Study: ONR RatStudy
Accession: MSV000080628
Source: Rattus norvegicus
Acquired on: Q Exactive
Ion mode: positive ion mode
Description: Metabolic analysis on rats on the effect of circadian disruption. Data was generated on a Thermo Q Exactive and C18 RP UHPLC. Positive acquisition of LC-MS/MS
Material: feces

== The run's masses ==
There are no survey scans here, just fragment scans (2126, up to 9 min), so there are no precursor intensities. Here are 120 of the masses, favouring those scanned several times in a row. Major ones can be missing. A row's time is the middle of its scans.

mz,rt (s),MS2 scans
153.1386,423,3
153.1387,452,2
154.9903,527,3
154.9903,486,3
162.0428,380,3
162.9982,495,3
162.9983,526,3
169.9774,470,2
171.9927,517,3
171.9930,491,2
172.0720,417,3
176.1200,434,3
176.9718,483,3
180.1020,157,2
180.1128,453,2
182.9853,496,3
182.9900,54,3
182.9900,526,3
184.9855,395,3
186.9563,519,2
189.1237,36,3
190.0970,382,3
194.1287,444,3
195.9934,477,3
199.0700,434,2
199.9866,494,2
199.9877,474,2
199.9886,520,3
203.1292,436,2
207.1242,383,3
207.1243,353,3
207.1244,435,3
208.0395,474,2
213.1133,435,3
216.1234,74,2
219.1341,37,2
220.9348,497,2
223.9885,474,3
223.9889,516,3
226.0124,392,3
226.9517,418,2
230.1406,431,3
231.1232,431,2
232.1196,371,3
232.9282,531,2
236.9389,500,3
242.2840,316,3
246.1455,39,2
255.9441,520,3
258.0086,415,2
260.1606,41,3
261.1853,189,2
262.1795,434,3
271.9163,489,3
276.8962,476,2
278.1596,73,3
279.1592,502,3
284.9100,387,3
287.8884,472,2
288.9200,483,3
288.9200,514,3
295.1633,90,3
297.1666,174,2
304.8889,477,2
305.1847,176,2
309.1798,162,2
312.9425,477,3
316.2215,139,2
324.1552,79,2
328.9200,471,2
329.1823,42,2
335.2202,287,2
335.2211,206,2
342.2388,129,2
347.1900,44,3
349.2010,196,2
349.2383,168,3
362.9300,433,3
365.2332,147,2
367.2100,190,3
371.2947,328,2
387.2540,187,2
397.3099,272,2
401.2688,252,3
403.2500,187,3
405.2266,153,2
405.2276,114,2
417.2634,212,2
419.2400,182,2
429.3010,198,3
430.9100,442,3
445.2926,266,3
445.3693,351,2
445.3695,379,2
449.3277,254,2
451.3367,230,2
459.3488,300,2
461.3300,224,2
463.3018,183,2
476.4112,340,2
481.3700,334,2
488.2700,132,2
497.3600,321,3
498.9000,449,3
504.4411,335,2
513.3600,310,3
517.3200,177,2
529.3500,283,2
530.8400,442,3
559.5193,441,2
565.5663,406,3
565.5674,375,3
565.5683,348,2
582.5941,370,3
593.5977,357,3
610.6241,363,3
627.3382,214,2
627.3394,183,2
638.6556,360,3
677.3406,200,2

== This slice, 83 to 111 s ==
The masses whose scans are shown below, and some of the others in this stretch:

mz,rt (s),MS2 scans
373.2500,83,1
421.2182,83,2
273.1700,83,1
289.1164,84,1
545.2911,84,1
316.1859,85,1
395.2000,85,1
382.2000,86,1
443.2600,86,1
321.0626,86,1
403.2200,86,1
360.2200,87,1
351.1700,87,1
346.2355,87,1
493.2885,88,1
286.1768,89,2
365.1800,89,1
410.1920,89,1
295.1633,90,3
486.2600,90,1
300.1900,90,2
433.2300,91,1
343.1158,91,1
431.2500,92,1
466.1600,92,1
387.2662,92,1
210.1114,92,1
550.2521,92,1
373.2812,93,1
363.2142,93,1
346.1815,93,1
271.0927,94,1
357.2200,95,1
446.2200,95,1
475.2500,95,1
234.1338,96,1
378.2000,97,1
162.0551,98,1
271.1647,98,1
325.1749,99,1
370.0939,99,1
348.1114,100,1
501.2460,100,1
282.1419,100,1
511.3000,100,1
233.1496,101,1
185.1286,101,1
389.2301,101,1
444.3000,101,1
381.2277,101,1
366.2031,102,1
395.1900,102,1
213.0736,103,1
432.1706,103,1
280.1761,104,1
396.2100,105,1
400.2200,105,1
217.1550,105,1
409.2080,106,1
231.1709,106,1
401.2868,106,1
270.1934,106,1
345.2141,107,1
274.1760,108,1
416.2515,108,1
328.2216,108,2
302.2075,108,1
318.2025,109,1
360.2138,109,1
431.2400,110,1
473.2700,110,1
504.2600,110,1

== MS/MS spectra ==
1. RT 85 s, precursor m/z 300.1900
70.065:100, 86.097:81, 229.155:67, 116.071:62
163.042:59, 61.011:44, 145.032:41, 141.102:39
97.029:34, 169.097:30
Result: C14H26N3O4+; most likely C14H25N3O4 as [M+H]+. No structure assigned.
Assigned peaks:
  m/z 229.155 C11H21N2O3+ (loss of C3H5NO)
  m/z 169.097 C8H13N2O2+ (loss of C6H13NO2)
  m/z 141.102 C7H13N2O+ (loss of C7H13NO3)
  m/z 116.071 C5H10NO2+ (loss of C9H16N2O2)
  m/z 97.029 C5H5O2+
  m/z 86.097 C5H12N+
  m/z 70.065 C4H8N+

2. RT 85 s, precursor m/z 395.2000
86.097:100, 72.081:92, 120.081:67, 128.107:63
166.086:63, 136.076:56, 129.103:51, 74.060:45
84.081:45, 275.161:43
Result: Low-mass fragments fit 120.081 C8H10N+, 86.097 C5H12N+, 84.081 C5H10N+, 74.060 C3H8NO+, 72.081 C4H10N+. Often a marker: 120.081 (phenylalanine immonium), 86.097 (leucine or isoleucine immonium), 84.081 (lysine or pipecolate immonium); isomers are possible. Ranked ion formulas (unconfirmed): C20H31N2O4S+, score 0.22.

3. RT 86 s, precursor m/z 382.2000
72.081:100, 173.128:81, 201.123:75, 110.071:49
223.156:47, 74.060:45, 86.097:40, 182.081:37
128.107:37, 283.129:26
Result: C18H28N3O6+; most likely C18H27N3O6 as [M+H]+. No structure assigned. Likely class: Polypeptides.
Possible structures for C18H27N3O6 [M+H]+ (probability):
  Val-Thr-Tyr, CC(C)C(N)C(=O)NC(C(=O)NC(Cc1ccc(O)cc1)C(=O)O)C(C)O: 0.52
  Thr-Val-Tyr, CC(C)C(NC(=O)C(N)C(C)O)C(=O)NC(Cc1ccc(O)cc1)C(=O)O: 0.03
  something else: 0.45
Assigned peaks:
  m/z 283.129 C13H19N2O5+ (loss of C5H9NO)
  m/z 223.156 C13H21NO2+•
  m/z 201.123 C9H17N2O3+ (loss of C9H11NO3)
  m/z 182.081 C9H12NO3+
  m/z 173.128 C8H17N2O2+
  m/z 128.107 C7H14NO+
  m/z 110.071 C5H8N3+
  m/z 86.097 C5H12N+
  m/z 74.060 C3H8NO+
  m/z 72.081 C4H10N+

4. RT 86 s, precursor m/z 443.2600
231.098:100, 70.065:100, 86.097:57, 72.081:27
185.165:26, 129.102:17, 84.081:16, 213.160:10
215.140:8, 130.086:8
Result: Low-mass fragments fit 86.097 C5H12N+, 84.081 C5H10N+, 72.081 C4H10N+, 70.065 C4H8N+. Often a marker: 86.097 (leucine or isoleucine immonium), 84.081 (lysine or pipecolate immonium), 70.065 (proline immonium); isomers are possible.

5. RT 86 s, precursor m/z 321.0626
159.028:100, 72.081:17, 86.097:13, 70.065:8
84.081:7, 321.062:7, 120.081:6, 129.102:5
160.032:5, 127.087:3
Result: Tentatively 5'-Methylthioinosine, CSCC1OC(n2cnc3c(=O)[nH]cnc32)C(O)C1O or a related isomer (C11H14N4O4S, [M+Na]+).
Possible structures for C11H14N4O4S [M+Na]+ (probability):
  5'-Methylthioinosine, CSCC1OC(n2cnc3c(=O)[nH]cnc32)C(O)C1O: 0.25
  CC1(n2cnc3c(=O)[nH]cnc32)OC(CO)C(O)C1S: 0.06
  something else: 0.69
Assigned peaks:
  m/z 321.062 C11H14N4NaO4S+ (precursor)
  m/z 159.028 C5H4N4NaO+ (loss of C6H10O3S)
  m/z 120.081 C8H10N+
  m/z 86.097 C5H12N+
  m/z 84.081 C5H10N+
  m/z 72.081 C4H10N+
  m/z 70.065 C4H8N+

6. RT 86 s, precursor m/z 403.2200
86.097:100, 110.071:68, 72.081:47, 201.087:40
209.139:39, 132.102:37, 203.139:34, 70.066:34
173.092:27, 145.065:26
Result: C17H31N4O7+; most likely C17H30N4O7 as [M+H]+. No structure assigned.
Assigned peaks:
  m/z 203.139 C9H19N2O3+
  m/z 201.087 C8H13N2O4+
  m/z 173.092 C7H13N2O3+
  m/z 145.065 C10H9O+
  m/z 132.102 C6H14NO2+
  m/z 110.071 C5H8N3+
  m/z 86.097 C5H12N+
  m/z 72.081 C4H10N+
  m/z 70.066 C4H8N+

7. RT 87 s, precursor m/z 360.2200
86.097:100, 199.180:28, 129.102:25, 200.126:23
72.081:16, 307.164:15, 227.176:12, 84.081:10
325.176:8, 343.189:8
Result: Low-mass fragments fit 86.097 C5H12N+, 84.081 C5H10N+, 72.081 C4H10N+. Often a marker: 86.097 (leucine or isoleucine immonium); isomers are possible.

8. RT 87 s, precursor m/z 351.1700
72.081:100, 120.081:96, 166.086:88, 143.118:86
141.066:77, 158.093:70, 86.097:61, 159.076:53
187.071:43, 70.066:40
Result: Low-mass fragments fit 159.076 C6H11N2O3+, 141.066 C6H9N2O2+, 120.081 C8H10N+, 86.097 C5H12N+, 72.081 C4H10N+, 70.066 C4H8N+. Often a marker: 120.081 (phenylalanine immonium), 86.097 (leucine or isoleucine immonium), 70.066 (proline immonium); isomers are possible.

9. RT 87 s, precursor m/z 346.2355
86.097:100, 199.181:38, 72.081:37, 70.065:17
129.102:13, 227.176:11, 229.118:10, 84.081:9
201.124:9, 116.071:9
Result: C16H32N3O5+; most likely C16H31N3O5 as [M+H]+. No structure assigned. Likely class: Polypeptides.
Assigned peaks:
  m/z 229.118 C10H17N2O4+ (loss of C6H15NO)
  m/z 227.176 C12H23N2O2+ (loss of C4H9NO3)
  m/z 201.124 C9H17N2O3+ (loss of C7H15NO2)
  m/z 199.181 C11H23N2O+ (loss of C5H9NO4)
  m/z 129.102 C6H13N2O+
  m/z 116.071 C5H10NO2+
  m/z 86.097 C5H12N+
  m/z 84.081 C5H10N+
  m/z 72.081 C4H10N+
  m/z 70.065 C4H8N+

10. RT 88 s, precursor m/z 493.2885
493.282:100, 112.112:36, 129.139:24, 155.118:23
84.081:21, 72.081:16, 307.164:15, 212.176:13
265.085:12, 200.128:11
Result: Low-mass fragments fit 129.139 C7H17N2+, 112.112 C7H14N+, 84.081 C5H10N+, 72.081 C4H10N+. Often a marker: 84.081 (lysine or pipecolate immonium); isomers are possible.

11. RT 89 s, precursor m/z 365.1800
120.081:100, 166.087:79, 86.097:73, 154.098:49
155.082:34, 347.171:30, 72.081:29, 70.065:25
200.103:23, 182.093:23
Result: C15H26N4NaO5+; most likely C15H26N4O5 as [M+Na]+. No structure assigned. Likely class: Carboxylic acids and derivatives. This ion alone may not settle the call.
Assigned peaks:
  m/z 347.171 C15H24N4NaO4+ (loss of H2O)
  m/z 200.103 C8H14N3O3+ (loss of C7H12NNaO2)
  m/z 182.093 C8H12N3O2+ (loss of C7H14NNaO3)
  m/z 166.087 C9H12NO2+ (loss of C6H14N3NaO3)
  m/z 155.082 C7H11N2O2+
  m/z 154.098 C7H12N3O+
  m/z 120.081 C8H10N+
  m/z 86.097 C5H12N+
  m/z 72.081 C4H10N+
  m/z 70.065 C4H8N+

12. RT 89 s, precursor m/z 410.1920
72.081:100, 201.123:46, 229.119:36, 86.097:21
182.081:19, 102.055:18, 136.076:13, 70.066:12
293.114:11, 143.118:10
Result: C19H28N3O7+; most likely C19H27N3O7 as [M+H]+. No structure assigned.
Possible structures for C19H27N3O7 [M+H]+ (probability):
  Val-Glu-Tyr, CC(C)C(N)C(=O)NC(CCC(=O)O)C(=O)NC(Cc1ccc(O)cc1)C(=O)O: 0.15
  Glu-Val-Tyr, CC(C)C(NC(=O)C(N)CCC(=O)O)C(=O)NC(Cc1ccc(O)cc1)C(=O)O: 0.09
  something else: 0.76
Assigned peaks:
  m/z 293.114 C14H17N2O5+ (loss of C5H11NO2)
  m/z 229.119 C10H17N2O4+ (loss of C9H11NO3)
  m/z 201.123 C9H17N2O3+
  m/z 182.081 C9H12NO3+
  m/z 143.118 C7H15N2O+
  m/z 136.076 C8H10NO+
  m/z 102.055 C4H8NO2+
  m/z 86.097 C5H12N+
  m/z 72.081 C4H10N+
  m/z 70.066 C4H8N+

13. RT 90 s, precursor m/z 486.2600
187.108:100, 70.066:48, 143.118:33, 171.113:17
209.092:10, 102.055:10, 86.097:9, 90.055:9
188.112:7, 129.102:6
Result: C21H36N5O8+; most likely C21H35N5O8 as [M+H]+. No structure assigned.
Assigned peaks:
  m/z 209.092 C10H13N2O3+
  m/z 187.108 C8H15N2O3+
  m/z 171.113 C8H15N2O2+
  m/z 143.118 C7H15N2O+
  m/z 129.102 C6H13N2O+
  m/z 102.055 C4H8NO2+
  m/z 90.055 C3H8NO2+
  m/z 86.097 C5H12N+
  m/z 70.066 C4H8N+

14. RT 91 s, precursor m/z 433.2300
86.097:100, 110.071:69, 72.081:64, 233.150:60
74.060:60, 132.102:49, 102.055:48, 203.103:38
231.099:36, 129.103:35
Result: C18H33N4O8+; most likely C18H32N4O8 as [M+H]+. No structure assigned.
Assigned peaks:
  m/z 233.150 C10H21N2O4+
  m/z 231.099 C9H15N2O5+
  m/z 203.103 C8H15N2O4+
  m/z 132.102 C6H14NO2+
  m/z 129.103 C6H13N2O+
  m/z 110.071 C5H8N3+
  m/z 102.055 C4H8NO2+
  m/z 86.097 C5H12N+
  m/z 74.060 C3H8NO+
  m/z 72.081 C4H10N+

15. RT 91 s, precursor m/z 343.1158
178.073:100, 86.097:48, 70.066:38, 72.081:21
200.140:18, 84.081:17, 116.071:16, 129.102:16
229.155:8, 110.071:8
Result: Low-mass fragments fit 116.071 C5H10NO2+, 86.097 C5H12N+, 84.081 C5H10N+, 72.081 C4H10N+, 70.066 C4H8N+. Often a marker: 86.097 (leucine or isoleucine immonium), 84.081 (lysine or pipecolate immonium), 70.066 (proline immonium); isomers are possible.

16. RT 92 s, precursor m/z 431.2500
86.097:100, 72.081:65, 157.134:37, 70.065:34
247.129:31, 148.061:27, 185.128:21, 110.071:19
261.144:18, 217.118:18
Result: C19H35N4O7+; most likely C19H34N4O7 as [M+H]+. No structure assigned.
Assigned peaks:
  m/z 261.144 C11H21N2O5+ (loss of C8H14N2O2)
  m/z 247.129 C10H19N2O5+ (loss of C9H16N2O2)
  m/z 217.118 C9H17N2O4+
  m/z 185.128 C9H17N2O2+
  m/z 157.134 C8H17N2O+
  m/z 148.061 C5H10NO4+
  m/z 110.071 C5H8N3+
  m/z 86.097 C5H12N+
  m/z 72.081 C4H10N+
  m/z 70.065 C4H8N+

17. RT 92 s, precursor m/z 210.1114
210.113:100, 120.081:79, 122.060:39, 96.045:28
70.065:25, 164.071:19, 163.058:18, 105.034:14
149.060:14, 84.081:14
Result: Composition C11H16NO3+; not identified further.
Assigned peaks:
  m/z 210.113 C11H16NO3+ (precursor)
  m/z 164.071 C9H10NO2+ (loss of C2H6O)
  m/z 149.060 C9H9O2+ (loss of C2H7NO)
  m/z 122.060 C7H8NO+ (loss of C4H8O2)
  m/z 120.081 C8H10N+ (loss of C3H6O3)
  m/z 105.034 C7H5O+ (loss of C4H11NO2)
  m/z 96.045 C5H6NO+ (loss of C6H10O2)
  m/z 84.081 C5H10N+ (loss of C6H6O3)
  m/z 70.065 C4H8N+ (loss of C7H8O3)

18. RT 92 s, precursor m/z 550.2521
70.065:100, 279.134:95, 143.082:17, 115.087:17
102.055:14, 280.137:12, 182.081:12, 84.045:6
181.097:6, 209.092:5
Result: Composition C25H36N5O9+; not identified further.
Assigned peaks:
  m/z 279.134 C14H19N2O4+
  m/z 209.092 C10H13N2O3+
  m/z 182.081 C9H12NO3+
  m/z 181.097 C9H13N2O2+
  m/z 143.082 C6H11N2O2+
  m/z 115.087 C5H11N2O+
  m/z 102.055 C4H8NO2+
  m/z 84.045 C4H6NO+
  m/z 70.065 C4H8N+

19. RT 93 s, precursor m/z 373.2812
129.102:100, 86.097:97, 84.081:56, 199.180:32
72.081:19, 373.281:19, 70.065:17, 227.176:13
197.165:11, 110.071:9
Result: C18H37N4O4+; most likely C18H36N4O4 as [M+H]+. No structure assigned. Likely class: Polypeptides.
Possible structures for C18H36N4O4 [M+H]+ (probability):
  Lys-Leu-Leu, CC(C)CC(NC(=O)C(CC(C)C)NC(=O)C(N)CCCCN)C(=O)O: 0.08
  Lys-Leu-Ile, CCC(C)C(NC(=O)C(CC(C)C)NC(=O)C(N)CCCCN)C(=O)O: 0.04
  Lys-Ile-Leu, CCC(C)C(NC(=O)C(N)CCCCN)C(=O)NC(CC(C)C)C(=O)O: 0.04
  Lys-Ile-Ile, CCC(C)C(NC(=O)C(NC(=O)C(N)CCCCN)C(C)CC)C(=O)O: 0.04
  something else: 0.80
Assigned peaks:
  m/z 373.281 C18H37N4O4+ (precursor)
  m/z 227.176 C12H23N2O2+ (loss of C6H14N2O2)
  m/z 199.180 C11H23N2O+ (loss of C7H14N2O3)
  m/z 197.165 C11H21N2O+ (loss of C7H16N2O3)
  m/z 129.102 C6H13N2O+
  m/z 110.071 C5H8N3+
  m/z 86.097 C5H12N+
  m/z 84.081 C5H10N+
  m/z 72.081 C4H10N+
  m/z 70.065 C4H8N+

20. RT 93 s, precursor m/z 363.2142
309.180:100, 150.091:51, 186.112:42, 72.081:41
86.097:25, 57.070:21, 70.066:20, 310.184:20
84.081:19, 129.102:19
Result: C16H31N2O7+; most likely C16H30N2O7 as [M+H]+. No structure assigned. Likely class: Carboxylic acids and derivatives.
Assigned peaks:
  m/z 309.180 C16H25N2O4+ (loss of 3 H2O)
  m/z 186.112 C9H16NO3+ (loss of C7H15NO4)
  m/z 150.091 C9H12NO+
  m/z 129.102 C6H13N2O+
  m/z 86.097 C5H12N+
  m/z 84.081 C5H10N+
  m/z 72.081 C4H10N+
  m/z 70.066 C4H8N+
  m/z 57.070 C4H9+

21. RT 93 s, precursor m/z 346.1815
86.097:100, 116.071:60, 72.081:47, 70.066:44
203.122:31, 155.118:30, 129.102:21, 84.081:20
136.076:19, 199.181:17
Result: Tentatively Val-Met-Pro, CSCCC(NC(=O)C(N)C(C)C)C(=O)N1CCCC1C(=O)O or a related isomer (C15H27N3O4S, [M+H]+). Likely class: Carboxylic acids and derivatives.
Possible structures for C15H27N3O4S [M+H]+ (probability):
  Val-Met-Pro, CSCCC(NC(=O)C(N)C(C)C)C(=O)N1CCCC1C(=O)O: 0.41
  something else: 0.59
Assigned peaks:
  m/z 203.122 C9H19N2OS+ (loss of C6H9NO3)
  m/z 199.181 C11H23N2O+ (loss of C4H5NO3S)
  m/z 155.118 C8H15N2O+ (loss of C7H13NO3S)
  m/z 136.076 C8H10NO+
  m/z 129.102 C6H13N2O+
  m/z 116.071 C5H10NO2+
  m/z 86.097 C5H12N+
  m/z 84.081 C5H10N+
  m/z 72.081 C4H10N+
  m/z 70.066 C4H8N+

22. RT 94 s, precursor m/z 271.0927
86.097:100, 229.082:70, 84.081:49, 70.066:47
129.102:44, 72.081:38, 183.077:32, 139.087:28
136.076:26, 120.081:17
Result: Composition C11H15N2O6+; not identified further.
Assigned peaks:
  m/z 229.082 C9H13N2O5+ (loss of C2H2O)
  m/z 183.077 C8H11N2O3+ (loss of C3H4O3)
  m/z 139.087 C7H11N2O+ (loss of C4H4O5)
  m/z 136.076 C8H10NO+ (loss of C3H5NO5)
  m/z 120.081 C8H10N+ (loss of C3H5NO6)
  m/z 86.097 C5H12N+ (loss of C6H3NO6)
  m/z 84.081 C5H10N+ (loss of C6H5NO6)
  m/z 72.081 C4H10N+ (loss of C7H5NO6)
  m/z 70.066 C4H8N+

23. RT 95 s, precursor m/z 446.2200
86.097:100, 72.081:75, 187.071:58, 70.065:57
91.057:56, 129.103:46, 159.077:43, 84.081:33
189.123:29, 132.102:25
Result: Low-mass fragments fit 86.097 C5H12N+, 84.081 C5H10N+, 72.081 C4H10N+, 70.065 C4H8N+. Often a marker: 86.097 (leucine or isoleucine immonium), 84.081 (lysine or pipecolate immonium), 70.065 (proline immonium); isomers are possible.

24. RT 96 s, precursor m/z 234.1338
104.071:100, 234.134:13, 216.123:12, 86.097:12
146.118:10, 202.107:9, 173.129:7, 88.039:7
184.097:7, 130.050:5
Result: [M+H]+ of C10H19NO5; best candidate, uncertain: Methyl pantothenate, COC(=O)CCNC(=O)C(O)C(C)(C)CO. Likely class: Carboxylic acids and derivatives.
Possible structures for C10H19NO5 [M+H]+ (probability):
  Methyl pantothenate, COC(=O)CCNC(=O)C(O)C(C)(C)CO: 0.64
  something else: 0.36
Assigned peaks:
  m/z 234.134 C10H20NO5+ (precursor)
  m/z 216.123 C10H18NO4+ (loss of H2O)
  m/z 202.107 C9H16NO4+ (loss of CH4O)
  m/z 184.097 C9H14NO3+
  m/z 146.118 C7H16NO2+ (loss of C3H4O3)
  m/z 130.050 C5H8NO3+ (loss of C5H12O2)
  m/z 104.071 C4H10NO2+ (loss of C6H10O3)
  m/z 88.039 C3H6NO2+ (loss of C7H14O3)
  m/z 86.097 C5H12N+ (loss of C5H8O5)

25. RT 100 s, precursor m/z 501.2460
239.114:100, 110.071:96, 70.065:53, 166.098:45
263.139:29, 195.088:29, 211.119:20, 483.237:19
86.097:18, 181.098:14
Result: C24H33N6O6+; most likely C24H32N6O6 as [M+H]+. No structure assigned. Likely class: Polypeptides.
Possible structures for C24H32N6O6 [M+H]+ (probability):
  CC(O)C(NC(=O)C(N)Cc1cnc[nH]1)C(=O)N1CCCC1C(=O)NC(Cc1ccccc1)C(=O)O (in silico): 0.21
  something else: 0.79
Assigned peaks:
  m/z 483.237 C24H31N6O5+ (loss of H2O)
  m/z 263.139 C14H19N2O3+
  m/z 239.114 C10H15N4O3+
  m/z 181.098 C9H13N2O2+
  m/z 166.098 C8H12N3O+
  m/z 110.071 C5H8N3+
  m/z 86.097 C5H12N+
  m/z 70.065 C4H8N+

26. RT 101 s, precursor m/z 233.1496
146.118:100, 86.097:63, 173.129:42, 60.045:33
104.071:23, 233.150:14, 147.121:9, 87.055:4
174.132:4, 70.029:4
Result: Level 3: related to the [M+H]+ ion of Ser-Ile, CCC(C)C(NC(=O)C(N)CO)C(=O)O, with +CH2 (+14.0157 Da). Formula C10H20N2O4, [M+H]+. Most simply one more CH2 (methylated form or homolog), position undetermined. The scaffold is a hypothesis.
Assigned peaks:
  m/z 233.150 C10H21N2O4+ (precursor)
  m/z 173.129 C8H17N2O2+ (loss of C2H4O2)
  m/z 146.118 C7H16NO2+ (loss of C3H5NO2)
  m/z 87.055 C3H7N2O+ (loss of C7H14O3)
  m/z 86.097 C5H12N+ (loss of C5H9NO4)
  m/z 60.045 C2H6NO+ (loss of C8H15NO3)

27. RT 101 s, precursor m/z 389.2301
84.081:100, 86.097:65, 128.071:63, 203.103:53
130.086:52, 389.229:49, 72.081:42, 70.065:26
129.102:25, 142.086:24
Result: C18H33N2O7+; most likely C18H32N2O7 as [M+H]+. No structure assigned. Likely class: Carboxylic acids and derivatives.
Assigned peaks:
  m/z 389.229 C18H33N2O7+ (precursor)
  m/z 203.103 C8H15N2O4+ (loss of C10H18O3)
  m/z 142.086 C7H12NO2+
  m/z 130.086 C6H12NO2+
  m/z 129.102 C6H13N2O+
  m/z 128.071 C6H10NO2+
  m/z 86.097 C5H12N+
  m/z 84.081 C5H10N+
  m/z 72.081 C4H10N+
  m/z 70.065 C4H8N+

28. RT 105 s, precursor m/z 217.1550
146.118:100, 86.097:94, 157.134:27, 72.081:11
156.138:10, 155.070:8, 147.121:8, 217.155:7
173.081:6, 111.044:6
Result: C10H21N2O3+; most likely C10H20N2O3 as [M+H]+. No structure assigned. Likely class: Carboxylic acids and derivatives.
Assigned peaks:
  m/z 217.155 C10H21N2O3+ (precursor)
  m/z 157.134 C8H17N2O+ (loss of C2H4O2)
  m/z 156.138 C9H18NO+ (loss of CH3NO2)
  m/z 146.118 C7H16NO2+ (loss of C3H5NO)
  m/z 111.044 C6H7O2+
  m/z 86.097 C5H12N+ (loss of C5H9NO3)
  m/z 72.081 C4H10N+ (loss of C6H11NO3)

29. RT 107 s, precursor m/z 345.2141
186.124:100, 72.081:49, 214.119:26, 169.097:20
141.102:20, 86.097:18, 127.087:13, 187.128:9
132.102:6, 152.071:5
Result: C15H29N4O5+; most likely C15H28N4O5 as [M+H]+. No structure assigned.
Possible structures for C15H28N4O5 [M+H]+ (probability):
  Asn-Val-Ile, CCC(C)C(NC(=O)C(NC(=O)C(N)CC(N)=O)C(C)C)C(=O)O: 0.11
  Asn-Val-Leu, CC(C)CC(NC(=O)C(NC(=O)C(N)CC(N)=O)C(C)C)C(=O)O: 0.05
  something else: 0.84
Assigned peaks:
  m/z 214.119 C9H16N3O3+ (loss of C6H13NO2)
  m/z 186.124 C8H16N3O2+ (loss of C7H13NO3)
  m/z 169.097 C8H13N2O2+ (loss of C7H16N2O3)
  m/z 152.071 C8H10NO2+ (loss of C7H19N3O3)
  m/z 141.102 C7H13N2O+
  m/z 132.102 C6H14NO2+
  m/z 127.087 C6H11N2O+
  m/z 86.097 C5H12N+
  m/z 72.081 C4H10N+

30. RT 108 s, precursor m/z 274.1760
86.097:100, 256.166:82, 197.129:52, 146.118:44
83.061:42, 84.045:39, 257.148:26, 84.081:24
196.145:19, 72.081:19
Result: C12H24N3O4+; most likely C12H23N3O4 as [M+H]+. No structure assigned. Likely class: Carboxylic acids and derivatives.
Assigned peaks:
  m/z 256.166 C12H22N3O3+ (loss of H2O)
  m/z 197.129 C10H17N2O2+ (loss of C2H7NO2)
  m/z 196.145 C10H18N3O+ (loss of C2H6O3)
  m/z 146.118 C7H16NO2+ (loss of C5H8N2O2)
  m/z 86.097 C5H12N+ (loss of C7H12N2O4)
  m/z 84.081 C5H10N+ (loss of C7H14N2O4)
  m/z 84.045 C4H6NO+ (loss of C8H18N2O3)
  m/z 83.061 C4H7N2+ (loss of C8H17NO4)
  m/z 72.081 C4H10N+

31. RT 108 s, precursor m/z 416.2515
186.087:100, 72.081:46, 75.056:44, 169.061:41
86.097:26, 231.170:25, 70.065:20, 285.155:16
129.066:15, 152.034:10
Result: C18H34N5O6+; most likely C18H33N5O6 as [M+H]+. No structure assigned.
Assigned peaks:
  m/z 285.155 C12H21N4O4+ (loss of C6H13NO2)
  m/z 231.170 C11H23N2O3+ (loss of C7H11N3O3)
  m/z 186.087 C7H12N3O3+
  m/z 169.061 C7H9N2O3+
  m/z 152.034 C7H6NO3+
  m/z 129.066 C5H9N2O2+
  m/z 86.097 C5H12N+
  m/z 75.056 C2H7N2O+
  m/z 72.081 C4H10N+
  m/z 70.065 C4H8N+

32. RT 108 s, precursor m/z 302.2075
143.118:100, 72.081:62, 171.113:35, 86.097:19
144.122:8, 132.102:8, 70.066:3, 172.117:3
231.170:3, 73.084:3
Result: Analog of H-Leu-Ile-OH (CCC(C)C(NC(=O)C(N)CC(C)C)C(=O)O); mass difference +57.0215, +C2H3NO. Ion C14H28N3O4+, neutral C14H27N3O4. The scaffold is a hypothesis.
Assigned peaks:
  m/z 143.118 C7H15N2O+ (loss of C7H13NO3)
  m/z 132.102 C6H14NO2+ (loss of C8H14N2O2)
  m/z 86.097 C5H12N+
  m/z 72.081 C4H10N+
  m/z 70.066 C4H8N+

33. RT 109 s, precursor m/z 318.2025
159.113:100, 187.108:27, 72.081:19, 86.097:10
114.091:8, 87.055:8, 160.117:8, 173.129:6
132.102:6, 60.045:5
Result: C14H28N3O5+; most likely C14H27N3O5 as [M+H]+. No structure assigned. Likely class: Carboxylic acids and derivatives.
Possible structures for C14H27N3O5 [M+H]+ (probability):
  Ser-Val-Leu, CC(C)CC(NC(=O)C(NC(=O)C(N)CO)C(C)C)C(=O)O: 0.15
  Ser-Val-Ile, CCC(C)C(NC(=O)C(NC(=O)C(N)CO)C(C)C)C(=O)O: 0.12
  something else: 0.73
Assigned peaks:
  m/z 187.108 C8H15N2O3+ (loss of C6H13NO2)
  m/z 173.129 C8H17N2O2+ (loss of C6H11NO3)
  m/z 159.113 C7H15N2O2+ (loss of C7H13NO3)
  m/z 132.102 C6H14NO2+ (loss of C8H14N2O3)
  m/z 114.091 C6H12NO+
  m/z 87.055 C3H7N2O+
  m/z 86.097 C5H12N+
  m/z 72.081 C4H10N+
  m/z 60.045 C2H6NO+

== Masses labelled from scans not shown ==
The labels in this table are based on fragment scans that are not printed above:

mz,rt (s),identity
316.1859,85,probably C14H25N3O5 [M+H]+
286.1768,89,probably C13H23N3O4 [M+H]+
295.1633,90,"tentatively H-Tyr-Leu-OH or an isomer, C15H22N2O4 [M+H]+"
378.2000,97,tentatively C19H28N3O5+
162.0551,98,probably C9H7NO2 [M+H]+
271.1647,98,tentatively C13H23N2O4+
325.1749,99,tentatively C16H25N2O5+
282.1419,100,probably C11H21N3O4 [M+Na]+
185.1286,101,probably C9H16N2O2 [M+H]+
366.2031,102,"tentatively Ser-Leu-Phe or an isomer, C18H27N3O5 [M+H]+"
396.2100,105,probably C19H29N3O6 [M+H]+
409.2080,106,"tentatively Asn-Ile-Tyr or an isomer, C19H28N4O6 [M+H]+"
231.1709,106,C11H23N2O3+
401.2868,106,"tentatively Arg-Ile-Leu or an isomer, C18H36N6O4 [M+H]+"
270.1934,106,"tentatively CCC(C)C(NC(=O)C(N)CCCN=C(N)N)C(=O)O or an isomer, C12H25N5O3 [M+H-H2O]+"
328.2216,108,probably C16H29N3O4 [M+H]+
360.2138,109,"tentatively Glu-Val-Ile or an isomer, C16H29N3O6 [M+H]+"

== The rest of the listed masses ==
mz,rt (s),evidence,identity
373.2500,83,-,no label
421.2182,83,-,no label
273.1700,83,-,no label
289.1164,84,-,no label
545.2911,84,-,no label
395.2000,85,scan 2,no label
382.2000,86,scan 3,probably C18H27N3O6 [M+H]+
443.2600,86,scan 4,no label
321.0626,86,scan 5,"tentatively 5'-Methylthioinosine or an isomer, C11H14N4O4S [M+Na]+"
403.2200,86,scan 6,probably C17H30N4O7 [M+H]+
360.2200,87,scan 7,no label
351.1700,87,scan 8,no label
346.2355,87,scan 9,probably C16H31N3O5 [M+H]+
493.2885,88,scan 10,no label
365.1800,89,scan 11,probably C15H26N4O5 [M+Na]+
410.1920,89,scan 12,probably C19H27N3O7 [M+H]+
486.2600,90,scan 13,probably C21H35N5O8 [M+H]+
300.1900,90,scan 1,probably C14H25N3O4 [M+H]+
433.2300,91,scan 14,probably C18H32N4O8 [M+H]+
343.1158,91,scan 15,no label
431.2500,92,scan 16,probably C19H34N4O7 [M+H]+
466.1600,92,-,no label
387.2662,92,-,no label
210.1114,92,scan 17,C11H16NO3+
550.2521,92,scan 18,C25H36N5O9+
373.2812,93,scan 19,probably C18H36N4O4 [M+H]+
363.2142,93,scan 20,probably C16H30N2O7 [M+H]+
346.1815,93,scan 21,"tentatively Val-Met-Pro or an isomer, C15H27N3O4S [M+H]+"
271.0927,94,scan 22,C11H15N2O6+
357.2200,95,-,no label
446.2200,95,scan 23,no label
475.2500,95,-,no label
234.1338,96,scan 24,"tentatively Methyl pantothenate, C10H19NO5 [M+H]+"
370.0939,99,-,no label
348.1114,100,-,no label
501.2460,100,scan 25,probably C24H32N6O6 [M+H]+
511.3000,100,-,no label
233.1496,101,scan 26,probably C10H20N2O4 [M+H]+
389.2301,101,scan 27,probably C18H32N2O7 [M+H]+
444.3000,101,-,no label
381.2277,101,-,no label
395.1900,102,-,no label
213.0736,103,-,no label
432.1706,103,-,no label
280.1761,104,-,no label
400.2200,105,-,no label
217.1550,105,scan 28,probably C10H20N2O3 [M+H]+
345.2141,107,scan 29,probably C15H28N4O5 [M+H]+
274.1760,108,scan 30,probably C12H23N3O4 [M+H]+
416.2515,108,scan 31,probably C18H33N5O6 [M+H]+
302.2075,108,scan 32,C14H28N3O4+
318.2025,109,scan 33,probably C14H27N3O5 [M+H]+
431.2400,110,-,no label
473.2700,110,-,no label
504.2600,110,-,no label